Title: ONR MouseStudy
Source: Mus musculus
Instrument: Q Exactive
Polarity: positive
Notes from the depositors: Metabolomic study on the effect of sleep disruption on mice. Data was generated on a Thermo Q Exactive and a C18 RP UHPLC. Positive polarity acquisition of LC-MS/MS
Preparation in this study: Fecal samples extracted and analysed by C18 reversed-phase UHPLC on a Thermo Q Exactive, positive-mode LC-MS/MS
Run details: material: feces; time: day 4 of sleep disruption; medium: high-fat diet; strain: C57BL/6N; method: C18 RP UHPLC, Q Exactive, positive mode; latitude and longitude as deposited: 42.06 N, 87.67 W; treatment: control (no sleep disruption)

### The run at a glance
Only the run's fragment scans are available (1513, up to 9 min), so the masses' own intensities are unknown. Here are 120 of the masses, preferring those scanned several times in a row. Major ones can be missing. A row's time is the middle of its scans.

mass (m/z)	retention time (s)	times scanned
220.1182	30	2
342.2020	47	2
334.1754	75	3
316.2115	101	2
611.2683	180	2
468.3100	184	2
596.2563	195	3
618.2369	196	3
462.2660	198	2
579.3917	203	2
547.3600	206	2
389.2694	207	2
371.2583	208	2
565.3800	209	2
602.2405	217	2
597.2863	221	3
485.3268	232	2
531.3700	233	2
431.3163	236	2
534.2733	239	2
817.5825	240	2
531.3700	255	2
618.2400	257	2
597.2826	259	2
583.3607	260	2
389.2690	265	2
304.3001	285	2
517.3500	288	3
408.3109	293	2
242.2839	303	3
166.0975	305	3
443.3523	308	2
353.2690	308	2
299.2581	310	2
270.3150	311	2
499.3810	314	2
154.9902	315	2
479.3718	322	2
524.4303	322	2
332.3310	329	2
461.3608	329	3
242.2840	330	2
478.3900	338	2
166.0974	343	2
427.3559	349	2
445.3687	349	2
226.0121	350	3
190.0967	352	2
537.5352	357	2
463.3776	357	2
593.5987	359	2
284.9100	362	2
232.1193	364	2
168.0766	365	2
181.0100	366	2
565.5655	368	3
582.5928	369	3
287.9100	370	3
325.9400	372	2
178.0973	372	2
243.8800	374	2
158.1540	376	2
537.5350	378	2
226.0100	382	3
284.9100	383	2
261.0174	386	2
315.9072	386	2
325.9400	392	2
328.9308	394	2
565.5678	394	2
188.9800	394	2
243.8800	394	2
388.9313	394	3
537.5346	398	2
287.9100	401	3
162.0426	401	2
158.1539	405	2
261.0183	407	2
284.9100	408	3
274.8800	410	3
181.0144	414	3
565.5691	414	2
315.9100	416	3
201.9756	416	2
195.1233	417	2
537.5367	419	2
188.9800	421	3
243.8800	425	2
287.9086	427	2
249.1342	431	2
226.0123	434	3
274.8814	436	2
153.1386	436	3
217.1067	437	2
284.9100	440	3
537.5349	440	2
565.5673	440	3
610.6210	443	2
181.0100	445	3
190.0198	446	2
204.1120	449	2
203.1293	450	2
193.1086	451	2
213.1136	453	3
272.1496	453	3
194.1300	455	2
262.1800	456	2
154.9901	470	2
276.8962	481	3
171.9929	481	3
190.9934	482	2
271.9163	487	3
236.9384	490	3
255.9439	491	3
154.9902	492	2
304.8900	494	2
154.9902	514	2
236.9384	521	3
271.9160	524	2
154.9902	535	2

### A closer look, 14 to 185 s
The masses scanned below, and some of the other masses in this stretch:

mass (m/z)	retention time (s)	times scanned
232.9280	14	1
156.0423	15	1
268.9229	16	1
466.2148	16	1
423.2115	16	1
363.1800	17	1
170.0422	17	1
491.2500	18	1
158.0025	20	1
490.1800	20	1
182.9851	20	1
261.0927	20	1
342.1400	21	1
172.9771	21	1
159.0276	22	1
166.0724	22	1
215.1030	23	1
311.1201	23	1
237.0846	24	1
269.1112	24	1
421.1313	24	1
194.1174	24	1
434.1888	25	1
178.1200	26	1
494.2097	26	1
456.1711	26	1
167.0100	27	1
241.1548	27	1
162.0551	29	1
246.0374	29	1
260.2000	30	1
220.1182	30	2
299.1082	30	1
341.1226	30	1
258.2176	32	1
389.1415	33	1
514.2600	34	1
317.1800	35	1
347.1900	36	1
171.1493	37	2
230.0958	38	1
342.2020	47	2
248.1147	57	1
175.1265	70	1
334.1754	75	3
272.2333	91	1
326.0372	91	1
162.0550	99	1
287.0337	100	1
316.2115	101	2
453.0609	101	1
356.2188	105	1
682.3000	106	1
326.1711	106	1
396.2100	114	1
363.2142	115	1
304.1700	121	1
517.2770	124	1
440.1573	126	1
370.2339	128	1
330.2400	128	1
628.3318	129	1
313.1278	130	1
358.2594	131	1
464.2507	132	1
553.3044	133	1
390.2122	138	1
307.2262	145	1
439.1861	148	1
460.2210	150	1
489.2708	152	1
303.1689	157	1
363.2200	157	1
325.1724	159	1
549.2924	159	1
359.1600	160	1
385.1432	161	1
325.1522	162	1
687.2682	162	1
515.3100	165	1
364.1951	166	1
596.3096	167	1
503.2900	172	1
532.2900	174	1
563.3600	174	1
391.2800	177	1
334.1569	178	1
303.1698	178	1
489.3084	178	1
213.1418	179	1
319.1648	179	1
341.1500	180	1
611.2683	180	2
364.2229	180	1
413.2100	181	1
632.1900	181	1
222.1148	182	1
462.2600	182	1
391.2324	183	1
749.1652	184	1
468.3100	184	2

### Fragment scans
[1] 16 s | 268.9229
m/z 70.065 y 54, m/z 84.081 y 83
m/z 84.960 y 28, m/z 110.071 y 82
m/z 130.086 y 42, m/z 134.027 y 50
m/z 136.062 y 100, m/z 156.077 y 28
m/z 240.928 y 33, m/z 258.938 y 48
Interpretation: Precursor loses CO to 240.928. Formula: undetermined. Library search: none.

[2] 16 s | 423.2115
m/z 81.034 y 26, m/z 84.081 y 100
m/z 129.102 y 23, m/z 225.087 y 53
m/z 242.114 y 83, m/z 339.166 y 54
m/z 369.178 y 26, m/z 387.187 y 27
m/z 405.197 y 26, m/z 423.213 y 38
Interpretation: Likely formula C16H30N4O9 ([M+H]+, ion C16H31N4O9+). Confidence 0.87. Class: Carboxylic acids and derivatives.
Ranked candidates for C16H30N4O9 [M+H]+:
- NC(=O)CC(NC(=O)C(N)CCCCNCC(=O)C(O)C(O)C(O)CO)C(=O)O (in silico): 17%
- not listed: 83%
Assigned peaks:
- 81.034 C5H5O+
- 84.081 C5H10N+
- 129.102 C6H13N2O+
- 225.087 C10H13N2O4+
- 242.114 C10H16N3O4+
- 369.178 C16H25N4O6+ (3 H2O lost)
- 387.187 C16H27N4O7+ (2 H2O lost)
- 405.197 C16H29N4O8+ (H2O lost)
- 423.213 C16H31N4O9+ (precursor)

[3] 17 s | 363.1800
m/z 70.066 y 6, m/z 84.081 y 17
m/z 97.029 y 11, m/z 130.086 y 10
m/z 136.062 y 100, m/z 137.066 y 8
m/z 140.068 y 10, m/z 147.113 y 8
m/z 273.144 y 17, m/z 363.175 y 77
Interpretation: By mass alone: 84.081 C5H10N+, 70.066 C4H8N+. Possible markers: 84.081 (lysine or pipecolate immonium). Formula: undetermined. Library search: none.

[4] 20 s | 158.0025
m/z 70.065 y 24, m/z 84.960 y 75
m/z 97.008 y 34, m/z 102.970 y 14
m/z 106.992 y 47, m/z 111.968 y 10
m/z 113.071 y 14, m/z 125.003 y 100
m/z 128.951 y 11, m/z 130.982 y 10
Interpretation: Probably not a sample metabolite as such: calcium adduct ion, CaC6H4N3+. Confidence 0.67.

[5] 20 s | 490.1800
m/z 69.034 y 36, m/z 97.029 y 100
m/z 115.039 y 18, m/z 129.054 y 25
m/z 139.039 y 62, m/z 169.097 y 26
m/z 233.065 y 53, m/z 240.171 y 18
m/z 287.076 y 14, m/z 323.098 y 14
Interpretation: By mass alone: 115.039 C5H7O3+. Formula: undetermined. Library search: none.

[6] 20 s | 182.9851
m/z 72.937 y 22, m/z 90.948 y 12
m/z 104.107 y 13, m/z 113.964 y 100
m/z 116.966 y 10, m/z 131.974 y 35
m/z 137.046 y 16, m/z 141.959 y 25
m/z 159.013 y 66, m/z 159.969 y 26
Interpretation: Probably not a sample metabolite as such: iron adduct ion, FeC5H7N2O2+. Confidence 0.93.

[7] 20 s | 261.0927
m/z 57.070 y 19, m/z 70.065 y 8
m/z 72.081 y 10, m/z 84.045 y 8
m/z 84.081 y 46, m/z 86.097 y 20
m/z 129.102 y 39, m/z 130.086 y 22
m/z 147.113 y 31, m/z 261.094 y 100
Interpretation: By mass alone: 70.065 C4H8N+, 57.070 C4H9+. Possible markers: 70.065 (proline immonium). Formula: undetermined. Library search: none.

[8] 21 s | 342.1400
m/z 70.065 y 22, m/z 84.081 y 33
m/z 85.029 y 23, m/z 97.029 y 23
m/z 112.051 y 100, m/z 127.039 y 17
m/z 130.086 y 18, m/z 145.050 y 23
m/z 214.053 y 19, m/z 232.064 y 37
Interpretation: The ion is C12H24NO10+. A better scan would help confirm this. Confidence 0.95.
Assigned peaks:
- 85.029 C4H5O2+
- 97.029 C5H5O2+
- 127.039 C6H7O3+
- 145.050 C6H9O4+

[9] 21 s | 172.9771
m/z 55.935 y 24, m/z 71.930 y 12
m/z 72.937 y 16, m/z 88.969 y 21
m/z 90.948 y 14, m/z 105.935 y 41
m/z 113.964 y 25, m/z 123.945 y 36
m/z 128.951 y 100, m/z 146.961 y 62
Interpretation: Reads as inorganic or metal-containing ion. Confidence 0.80.

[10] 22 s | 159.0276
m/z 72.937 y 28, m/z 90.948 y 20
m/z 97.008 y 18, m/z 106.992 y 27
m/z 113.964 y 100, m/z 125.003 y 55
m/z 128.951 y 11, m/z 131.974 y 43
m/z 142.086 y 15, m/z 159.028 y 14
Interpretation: Reads as inorganic or metal-containing ion. Confidence 0.80.

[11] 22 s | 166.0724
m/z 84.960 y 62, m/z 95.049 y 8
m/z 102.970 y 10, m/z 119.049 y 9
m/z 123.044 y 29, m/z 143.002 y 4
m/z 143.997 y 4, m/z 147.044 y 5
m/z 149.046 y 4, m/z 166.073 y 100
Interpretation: Likely formula C6H7N5O ([M+H]+, ion C6H8N5O+).

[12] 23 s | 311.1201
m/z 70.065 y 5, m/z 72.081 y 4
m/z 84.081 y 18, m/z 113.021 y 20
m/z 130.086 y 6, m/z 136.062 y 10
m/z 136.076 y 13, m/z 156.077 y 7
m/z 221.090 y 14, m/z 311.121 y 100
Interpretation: By mass alone: 84.081 C5H10N+, 72.081 C4H10N+, 70.065 C4H8N+. Possible markers: 84.081 (lysine or pipecolate immonium), 70.065 (proline immonium). Ranked ion formulas (unconfirmed): C12H20N2NaO6+, score 0.09. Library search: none.

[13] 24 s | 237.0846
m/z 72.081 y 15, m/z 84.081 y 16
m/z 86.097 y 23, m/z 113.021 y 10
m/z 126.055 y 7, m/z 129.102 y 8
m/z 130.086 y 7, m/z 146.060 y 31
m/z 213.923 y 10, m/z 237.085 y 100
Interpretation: Likely formula C9H14N2O4 ([M+Na]+, ion C9H14N2NaO4+). Confidence 0.91. Class: Carboxylic acids and derivatives. A better scan would help confirm this.
Ranked candidates for C9H14N2O4 [M+Na]+:
- NC(=O)CCC(=O)N1CCCC1C(=O)O (in silico): 9%
- CC(NC=O)C(=O)N1CCCC1C(=O)O (in silico): 3%
- 1-(2-acetamidoacetyl)pyrrolidine-2-carboxylic acid, CC(=O)NCC(=O)N1CCCC1C(=O)O: 3%
- not listed: 85%
Assigned peaks:
- 72.081 C4H10N+
- 84.081 C5H10N+
- 86.097 C5H12N+
- 113.021 C3H6NaO3+
- 126.055 C6H8NO2+
- 129.102 C6H13N2O+
- 130.086 C6H12NO2+
- 146.060 C9H8NO+
- 237.085 C9H14N2NaO4+ (precursor)

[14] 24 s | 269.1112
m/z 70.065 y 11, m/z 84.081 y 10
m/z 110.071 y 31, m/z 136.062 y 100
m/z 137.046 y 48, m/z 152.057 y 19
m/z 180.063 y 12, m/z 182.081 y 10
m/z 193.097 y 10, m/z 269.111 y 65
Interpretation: By mass alone: 84.081 C5H10N+, 70.065 C4H8N+. Ranked ion formulas (unconfirmed): C10H18N2NaO5+, score 0.14. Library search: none.

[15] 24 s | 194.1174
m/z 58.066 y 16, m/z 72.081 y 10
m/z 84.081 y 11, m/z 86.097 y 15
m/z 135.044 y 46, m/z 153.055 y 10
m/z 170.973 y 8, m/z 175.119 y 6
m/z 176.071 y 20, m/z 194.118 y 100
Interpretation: Likely formula C11H15NO2 ([M+H]+, ion C11H16NO2+). Confidence 0.89.
Assigned peaks:
- 58.066 C3H8N+
- 72.081 C4H10N+
- 84.081 C5H10N+
- 86.097 C5H12N+
- 135.044 C8H7O2+ (C3H9N lost)
- 194.118 C11H16NO2+ (precursor)

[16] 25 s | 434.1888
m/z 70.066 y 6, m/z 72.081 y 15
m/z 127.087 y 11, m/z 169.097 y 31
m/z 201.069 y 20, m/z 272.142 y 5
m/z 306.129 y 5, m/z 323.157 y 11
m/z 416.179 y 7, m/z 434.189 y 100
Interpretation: Likely formula C17H31N5O4S2 ([M+H]+, ion C17H32N5O4S2+). Confidence 0.87.
Assigned peaks:
- 70.066 C4H8N+
- 72.081 C4H10N+
- 127.087 C6H11N2O+
- 169.097 C8H13N2O2+
- 272.142 C12H22N3O2S+
- 323.157 C12H27N4O2S2+
- 416.179 C17H30N5O3S2+ (H2O lost)
- 434.189 C17H32N5O4S2+ (precursor)

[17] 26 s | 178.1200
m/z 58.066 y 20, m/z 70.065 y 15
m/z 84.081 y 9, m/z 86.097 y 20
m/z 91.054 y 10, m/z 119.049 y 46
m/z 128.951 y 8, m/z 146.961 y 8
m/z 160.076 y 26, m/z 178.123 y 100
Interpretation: Likely formula C11H15NO ([M+H]+, ion C11H16NO+). Confidence 0.88.
Assigned peaks:
- 58.066 C3H8N+
- 70.065 C4H8N+
- 84.081 C5H10N+ (C6H6O lost)
- 86.097 C5H12N+ (C6H4O lost)
- 91.054 C7H7+ (C4H9NO lost)
- 119.049 C8H7O+ (C3H9N lost)
- 178.123 C11H16NO+ (precursor)

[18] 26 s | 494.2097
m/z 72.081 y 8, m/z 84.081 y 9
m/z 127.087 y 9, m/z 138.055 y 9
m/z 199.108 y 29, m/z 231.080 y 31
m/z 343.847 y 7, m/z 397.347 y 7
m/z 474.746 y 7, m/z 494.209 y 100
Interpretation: By mass alone: 84.081 C5H10N+, 72.081 C4H10N+. Possible markers: 84.081 (lysine or pipecolate immonium). Formula: undetermined. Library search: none.

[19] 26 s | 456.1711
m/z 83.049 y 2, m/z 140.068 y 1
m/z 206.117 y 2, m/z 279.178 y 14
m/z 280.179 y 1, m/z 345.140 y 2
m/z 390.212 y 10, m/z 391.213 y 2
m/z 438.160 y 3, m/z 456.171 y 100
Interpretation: Appears at about the same time as scan 16, and together they fit one molecule, C17H31N5O4S2, as [M+H]+ there and [M+Na]+ here. So this ion is probably C17H31N5NaO4S2+.
Assigned peaks:
- 83.049 C5H7O+
- 140.068 C5H11NNaO2+
- 206.117 C12H16NO2+
- 279.178 C12H24N4NaO2+
- 390.212 C17H29N5NaO4+ (H2S2 lost)
- 438.160 C17H29N5NaO3S2+ (H2O lost)
- 456.171 C17H31N5NaO4S2+ (precursor)

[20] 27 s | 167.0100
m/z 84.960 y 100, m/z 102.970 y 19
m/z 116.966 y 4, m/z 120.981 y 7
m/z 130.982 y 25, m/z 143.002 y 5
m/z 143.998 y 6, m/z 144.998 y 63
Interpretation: The ion is C9H4NaO2+. Another ion of the same compound would help confirm this. Much of the strong signal is not assigned to this ion.

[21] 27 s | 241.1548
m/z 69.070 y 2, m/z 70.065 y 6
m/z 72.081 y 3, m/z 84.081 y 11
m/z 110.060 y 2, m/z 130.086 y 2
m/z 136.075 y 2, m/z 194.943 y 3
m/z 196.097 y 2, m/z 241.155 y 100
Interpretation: Likely formula C12H20N2O3 ([M+H]+, ion C12H21N2O3+). Confidence 0.86.
Assigned peaks:
- 69.070 C5H9+
- 70.065 C4H8N+
- 72.081 C4H10N+
- 84.081 C5H10N+
- 110.060 C6H8NO+
- 130.086 C6H12NO2+
- 136.075 C8H10NO+
- 196.097 C10H14NO3+ (C2H7N lost)
- 241.155 C12H21N2O3+ (precursor)

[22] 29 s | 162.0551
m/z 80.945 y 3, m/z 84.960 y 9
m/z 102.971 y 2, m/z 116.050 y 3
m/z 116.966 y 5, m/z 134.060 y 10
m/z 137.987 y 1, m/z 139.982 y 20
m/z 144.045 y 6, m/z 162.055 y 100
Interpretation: Likely formula C9H7NO2 ([M+H]+, ion C9H8NO2+).

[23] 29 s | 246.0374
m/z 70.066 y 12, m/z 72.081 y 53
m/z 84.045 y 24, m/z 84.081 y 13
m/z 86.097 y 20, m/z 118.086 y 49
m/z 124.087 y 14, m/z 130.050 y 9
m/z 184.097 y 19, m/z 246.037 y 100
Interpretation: The ion is C10H9NNaO5+. Another ion of the same compound would help confirm this. Much of the strong signal is not assigned to this ion.

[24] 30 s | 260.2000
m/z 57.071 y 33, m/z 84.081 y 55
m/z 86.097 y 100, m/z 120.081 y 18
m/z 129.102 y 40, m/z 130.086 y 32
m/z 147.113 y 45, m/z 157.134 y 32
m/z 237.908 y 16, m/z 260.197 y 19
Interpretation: By mass alone: 120.081 C8H10N+, 86.097 C5H12N+, 84.081 C5H10N+, 57.071 C4H9+. Possible markers: 120.081 (phenylalanine immonium), 86.097 (leucine or isoleucine immonium), 84.081 (lysine or pipecolate immonium). Formula: undetermined. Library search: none.

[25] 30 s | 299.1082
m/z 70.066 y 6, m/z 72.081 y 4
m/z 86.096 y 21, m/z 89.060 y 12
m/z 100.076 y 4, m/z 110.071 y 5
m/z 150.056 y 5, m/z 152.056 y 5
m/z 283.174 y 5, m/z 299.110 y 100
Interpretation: By mass alone: 89.060 C4H9O2+, 86.096 C5H12N+, 72.081 C4H10N+, 70.066 C4H8N+. Possible markers: 89.060 (polyethylene glycol unit), 86.096 (leucine or isoleucine immonium), 70.066 (proline immonium). Ranked ion formulas (unconfirmed): C9H19N2O9+, score 0.21. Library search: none.

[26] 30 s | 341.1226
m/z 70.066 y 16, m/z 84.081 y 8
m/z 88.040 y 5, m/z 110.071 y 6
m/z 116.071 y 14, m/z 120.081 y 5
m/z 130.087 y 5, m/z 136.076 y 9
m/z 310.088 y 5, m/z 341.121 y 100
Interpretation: By mass alone: 120.081 C8H10N+, 116.071 C5H10NO2+, 88.040 C3H6NO2+, 84.081 C5H10N+, 70.066 C4H8N+. Possible markers: 120.081 (phenylalanine immonium), 84.081 (lysine or pipecolate immonium), 70.066 (proline immonium). Formula: undetermined. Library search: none.

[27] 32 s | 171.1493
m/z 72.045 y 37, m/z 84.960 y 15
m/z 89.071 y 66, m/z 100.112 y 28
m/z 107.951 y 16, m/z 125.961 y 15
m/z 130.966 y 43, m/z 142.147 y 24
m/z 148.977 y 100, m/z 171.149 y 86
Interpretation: Ion formula probably C9H19N2O+.

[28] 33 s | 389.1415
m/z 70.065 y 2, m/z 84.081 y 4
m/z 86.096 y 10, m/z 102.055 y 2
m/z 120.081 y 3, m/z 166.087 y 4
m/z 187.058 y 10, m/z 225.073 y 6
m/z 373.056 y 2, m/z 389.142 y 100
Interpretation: Ion formula probably C16H22N4NaO6+. Another ion of the same compound would help confirm this. Confidence 0.72.
Assigned peaks:
- 70.065 C4H8N+
- 84.081 C5H10N+
- 86.096 C5H12N+
- 102.055 C4H8NO2+
- 120.081 C8H10N+
- 166.087 C9H12NO2+
- 187.058 C6H12NaO5+
- 389.142 C16H22N4NaO6+ (precursor)

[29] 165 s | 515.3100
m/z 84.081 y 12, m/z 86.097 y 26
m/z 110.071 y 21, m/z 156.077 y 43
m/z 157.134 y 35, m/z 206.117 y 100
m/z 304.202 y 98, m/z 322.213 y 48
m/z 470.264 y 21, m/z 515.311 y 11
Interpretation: By mass alone: 86.097 C5H12N+, 84.081 C5H10N+. Possible markers: 86.097 (leucine or isoleucine immonium). Formula: undetermined. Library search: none.

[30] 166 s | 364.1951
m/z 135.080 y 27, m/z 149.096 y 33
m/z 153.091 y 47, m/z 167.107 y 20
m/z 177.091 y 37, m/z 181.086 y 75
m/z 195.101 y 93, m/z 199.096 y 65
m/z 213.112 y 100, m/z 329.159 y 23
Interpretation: Likely formula C16H26O8 ([M+NH4]+, ion C16H30NO8+). Confidence 0.86.
Assigned peaks:
- 135.080 C9H11O+
- 149.096 C10H13O+
- 153.091 C9H13O2+
- 167.107 C10H15O2+
- 177.091 C11H13O2+
- 181.086 C10H13O3+
- 195.101 C11H15O3+
- 199.096 C10H15O4+
- 213.112 C11H17O4+
- 329.159 C16H25O7+ (H2O + NH3 lost)

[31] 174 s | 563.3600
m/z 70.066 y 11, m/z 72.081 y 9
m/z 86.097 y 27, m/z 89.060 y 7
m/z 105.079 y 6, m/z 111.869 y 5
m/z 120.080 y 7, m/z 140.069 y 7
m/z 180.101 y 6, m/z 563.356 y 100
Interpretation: By mass alone: 89.060 C4H9O2+, 86.097 C5H12N+, 72.081 C4H10N+, 70.066 C4H8N+. Possible markers: 89.060 (polyethylene glycol unit), 86.097 (leucine or isoleucine immonium), 70.066 (proline immonium). Formula: undetermined. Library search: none.

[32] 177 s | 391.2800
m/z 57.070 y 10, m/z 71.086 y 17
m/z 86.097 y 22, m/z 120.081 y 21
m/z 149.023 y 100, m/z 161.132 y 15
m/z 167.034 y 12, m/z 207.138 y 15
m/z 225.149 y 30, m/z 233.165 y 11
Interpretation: By mass alone: 161.132 C12H17+, 120.081 C8H10N+, 86.097 C5H12N+, 71.086 C5H11+, 57.070 C4H9+. Possible markers: 120.081 (phenylalanine immonium), 86.097 (leucine or isoleucine immonium). Formula: undetermined. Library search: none.

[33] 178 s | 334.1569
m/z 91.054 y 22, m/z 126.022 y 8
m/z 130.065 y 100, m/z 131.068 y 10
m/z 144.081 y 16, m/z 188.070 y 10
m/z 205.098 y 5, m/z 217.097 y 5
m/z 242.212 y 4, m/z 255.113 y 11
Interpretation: [M+H]+ of C20H19N3O2; best candidate, uncertain: O=C(O)C(Cc1c[nH]c2ccccc12)NCc1c[nH]c2ccccc12. Confidence 0.63. Class: Indoles and derivatives.
Ranked candidates for C20H19N3O2 [M+H]+:
- O=C(O)C(Cc1c[nH]c2ccccc12)NCc1c[nH]c2ccccc12: 63%
- not listed: 37%
Assigned peaks:
- 91.054 C7H7+
- 130.065 C9H8N+
- 144.081 C10H10N+
- 188.070 C11H10NO2+
- 205.098 C11H13N2O2+
- 217.097 C12H13N2O2+
- 255.113 C15H15N2O2+ (C5H5N lost)

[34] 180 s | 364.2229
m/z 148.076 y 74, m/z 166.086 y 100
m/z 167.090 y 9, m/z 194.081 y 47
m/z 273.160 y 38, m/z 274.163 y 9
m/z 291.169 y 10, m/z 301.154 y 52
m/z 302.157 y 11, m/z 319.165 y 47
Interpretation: Precursor loses C2H7N to 319.165, C3H9NO2 to 273.160. Ranked ion formulas (unconfirmed): C19H30N3O4+, score 0.31. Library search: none.

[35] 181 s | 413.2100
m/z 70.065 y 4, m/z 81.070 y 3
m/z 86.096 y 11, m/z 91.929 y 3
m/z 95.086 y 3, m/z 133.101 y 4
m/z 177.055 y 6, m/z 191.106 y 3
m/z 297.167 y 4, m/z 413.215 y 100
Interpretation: By mass alone: 133.101 C10H13+, 95.086 C7H11+, 86.096 C5H12N+, 81.070 C6H9+, 70.065 C4H8N+. Possible markers: 86.096 (leucine or isoleucine immonium), 70.065 (proline immonium). Formula: undetermined. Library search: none.

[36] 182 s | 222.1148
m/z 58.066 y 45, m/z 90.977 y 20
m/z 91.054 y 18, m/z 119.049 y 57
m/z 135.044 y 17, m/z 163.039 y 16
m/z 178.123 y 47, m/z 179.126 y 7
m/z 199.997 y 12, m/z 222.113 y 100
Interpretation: By mass alone: 58.066 C3H8N+. Formula: undetermined. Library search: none.

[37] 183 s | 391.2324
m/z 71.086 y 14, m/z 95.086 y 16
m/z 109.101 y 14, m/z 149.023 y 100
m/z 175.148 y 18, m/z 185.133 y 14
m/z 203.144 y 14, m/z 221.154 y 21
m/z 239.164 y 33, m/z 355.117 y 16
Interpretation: Likely formula C19H34O8 ([M+H]+, ion C19H35O8+). Confidence 0.77.
Assigned peaks:
- 71.086 C5H11+
- 95.086 C7H11+
- 109.101 C8H13+
- 149.023 C8H5O3+
- 175.148 C13H19+
- 185.133 C14H17+
- 203.144 C14H19O+
- 239.164 C14H23O3+

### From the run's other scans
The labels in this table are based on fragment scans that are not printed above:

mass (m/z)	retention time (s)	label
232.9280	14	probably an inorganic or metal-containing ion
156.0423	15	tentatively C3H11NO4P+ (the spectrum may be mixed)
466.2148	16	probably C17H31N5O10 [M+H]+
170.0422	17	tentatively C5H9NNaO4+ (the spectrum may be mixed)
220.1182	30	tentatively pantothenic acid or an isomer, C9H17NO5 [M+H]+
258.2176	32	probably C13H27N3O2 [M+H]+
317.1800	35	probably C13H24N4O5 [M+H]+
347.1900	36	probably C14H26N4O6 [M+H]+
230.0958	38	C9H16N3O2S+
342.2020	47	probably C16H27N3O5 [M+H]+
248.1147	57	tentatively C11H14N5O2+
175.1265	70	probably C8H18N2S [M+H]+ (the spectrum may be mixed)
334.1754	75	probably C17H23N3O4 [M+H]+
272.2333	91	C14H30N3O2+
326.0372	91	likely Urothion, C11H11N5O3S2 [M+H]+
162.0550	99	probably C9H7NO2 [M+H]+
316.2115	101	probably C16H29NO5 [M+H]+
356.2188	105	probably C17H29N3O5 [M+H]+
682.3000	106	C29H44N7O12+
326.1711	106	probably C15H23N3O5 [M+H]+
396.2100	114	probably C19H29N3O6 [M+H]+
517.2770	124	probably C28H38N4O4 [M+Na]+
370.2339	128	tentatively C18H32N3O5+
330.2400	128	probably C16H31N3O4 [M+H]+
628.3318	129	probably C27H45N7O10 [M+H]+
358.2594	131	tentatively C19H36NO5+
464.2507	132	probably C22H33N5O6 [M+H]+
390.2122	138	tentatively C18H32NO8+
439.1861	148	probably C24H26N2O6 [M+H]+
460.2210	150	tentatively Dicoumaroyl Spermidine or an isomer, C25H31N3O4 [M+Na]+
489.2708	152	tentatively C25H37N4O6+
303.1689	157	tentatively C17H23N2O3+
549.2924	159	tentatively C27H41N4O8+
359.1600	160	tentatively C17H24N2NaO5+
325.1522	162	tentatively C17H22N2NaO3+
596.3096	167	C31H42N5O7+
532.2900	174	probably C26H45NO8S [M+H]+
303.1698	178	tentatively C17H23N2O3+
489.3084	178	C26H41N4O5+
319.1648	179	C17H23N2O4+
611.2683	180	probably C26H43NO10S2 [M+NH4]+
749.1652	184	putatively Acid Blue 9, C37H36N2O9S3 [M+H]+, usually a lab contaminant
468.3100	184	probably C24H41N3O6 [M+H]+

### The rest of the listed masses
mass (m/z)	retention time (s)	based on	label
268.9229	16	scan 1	not assigned
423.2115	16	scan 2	probably C16H30N4O9 [M+H]+
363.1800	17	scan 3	not assigned
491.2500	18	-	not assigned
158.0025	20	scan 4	probably a calcium adduct ion
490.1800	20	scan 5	not assigned
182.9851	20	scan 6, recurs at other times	probably an iron adduct ion (perhaps background, or a peak's tail)
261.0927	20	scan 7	not assigned
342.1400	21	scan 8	probably C12H24NO10+
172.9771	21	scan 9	probably an inorganic or metal-containing ion
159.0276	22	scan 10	probably an inorganic or metal-containing ion
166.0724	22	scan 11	probably C6H7N5O [M+H]+
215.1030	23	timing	probably [M+H]+ of the molecule that gives 237.0846 (C9H14N2O4)
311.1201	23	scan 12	not assigned
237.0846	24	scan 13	probably C9H14N2O4 [M+Na]+
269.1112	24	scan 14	not assigned
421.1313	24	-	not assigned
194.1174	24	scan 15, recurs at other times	probably C11H15NO2 [M+H]+ (perhaps background, or a peak's tail)
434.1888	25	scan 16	probably C17H31N5O4S2 [M+H]+
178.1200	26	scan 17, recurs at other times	probably C11H15NO [M+H]+ (perhaps background, or a peak's tail)
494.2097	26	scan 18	not assigned
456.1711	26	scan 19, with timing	probably [M+Na]+ of the molecule that gives 434.1888 (C17H31N5O4S2)
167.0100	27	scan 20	probably C9H4NaO2+ (the spectrum may be mixed)
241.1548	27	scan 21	probably C12H20N2O3 [M+H]+
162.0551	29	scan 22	probably C9H7NO2 [M+H]+
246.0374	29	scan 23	probably C10H9NNaO5+ (the spectrum may be mixed)
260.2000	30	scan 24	not assigned
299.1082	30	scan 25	not assigned
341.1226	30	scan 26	not assigned
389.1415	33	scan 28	tentatively C16H22N4NaO6+
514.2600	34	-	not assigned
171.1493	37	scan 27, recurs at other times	tentatively C9H19N2O+ (perhaps background, or a peak's tail)
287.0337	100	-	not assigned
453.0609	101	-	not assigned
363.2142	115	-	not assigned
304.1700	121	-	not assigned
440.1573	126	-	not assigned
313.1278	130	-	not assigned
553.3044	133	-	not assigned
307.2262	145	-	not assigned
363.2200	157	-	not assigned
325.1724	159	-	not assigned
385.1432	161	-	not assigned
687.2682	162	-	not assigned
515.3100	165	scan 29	not assigned
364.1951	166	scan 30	probably C16H26O8 [M+NH4]+
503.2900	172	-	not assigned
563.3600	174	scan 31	not assigned
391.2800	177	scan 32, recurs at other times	not assigned (perhaps background, or a peak's tail)
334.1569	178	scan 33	tentatively O=C(O)C(Cc1c[nH]c2ccccc12)NCc1c[nH]c2ccccc12, C20H19N3O2 [M+H]+
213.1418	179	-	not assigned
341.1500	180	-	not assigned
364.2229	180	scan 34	not assigned
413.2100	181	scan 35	not assigned
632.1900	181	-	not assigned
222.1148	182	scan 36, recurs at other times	not assigned (perhaps background, or a peak's tail)
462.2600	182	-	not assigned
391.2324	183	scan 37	probably C19H34O8 [M+H]+

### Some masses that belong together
- At 24 s, 2 masses probably come from one molecule, C9H14N2O4: 237.0846 [M+Na]+ and 215.1030 [M+H]+.
- At 25 s, 2 masses probably come from one molecule, C17H31N5O4S2: 434.1888 [M+H]+ and 456.1711 [M+Na]+.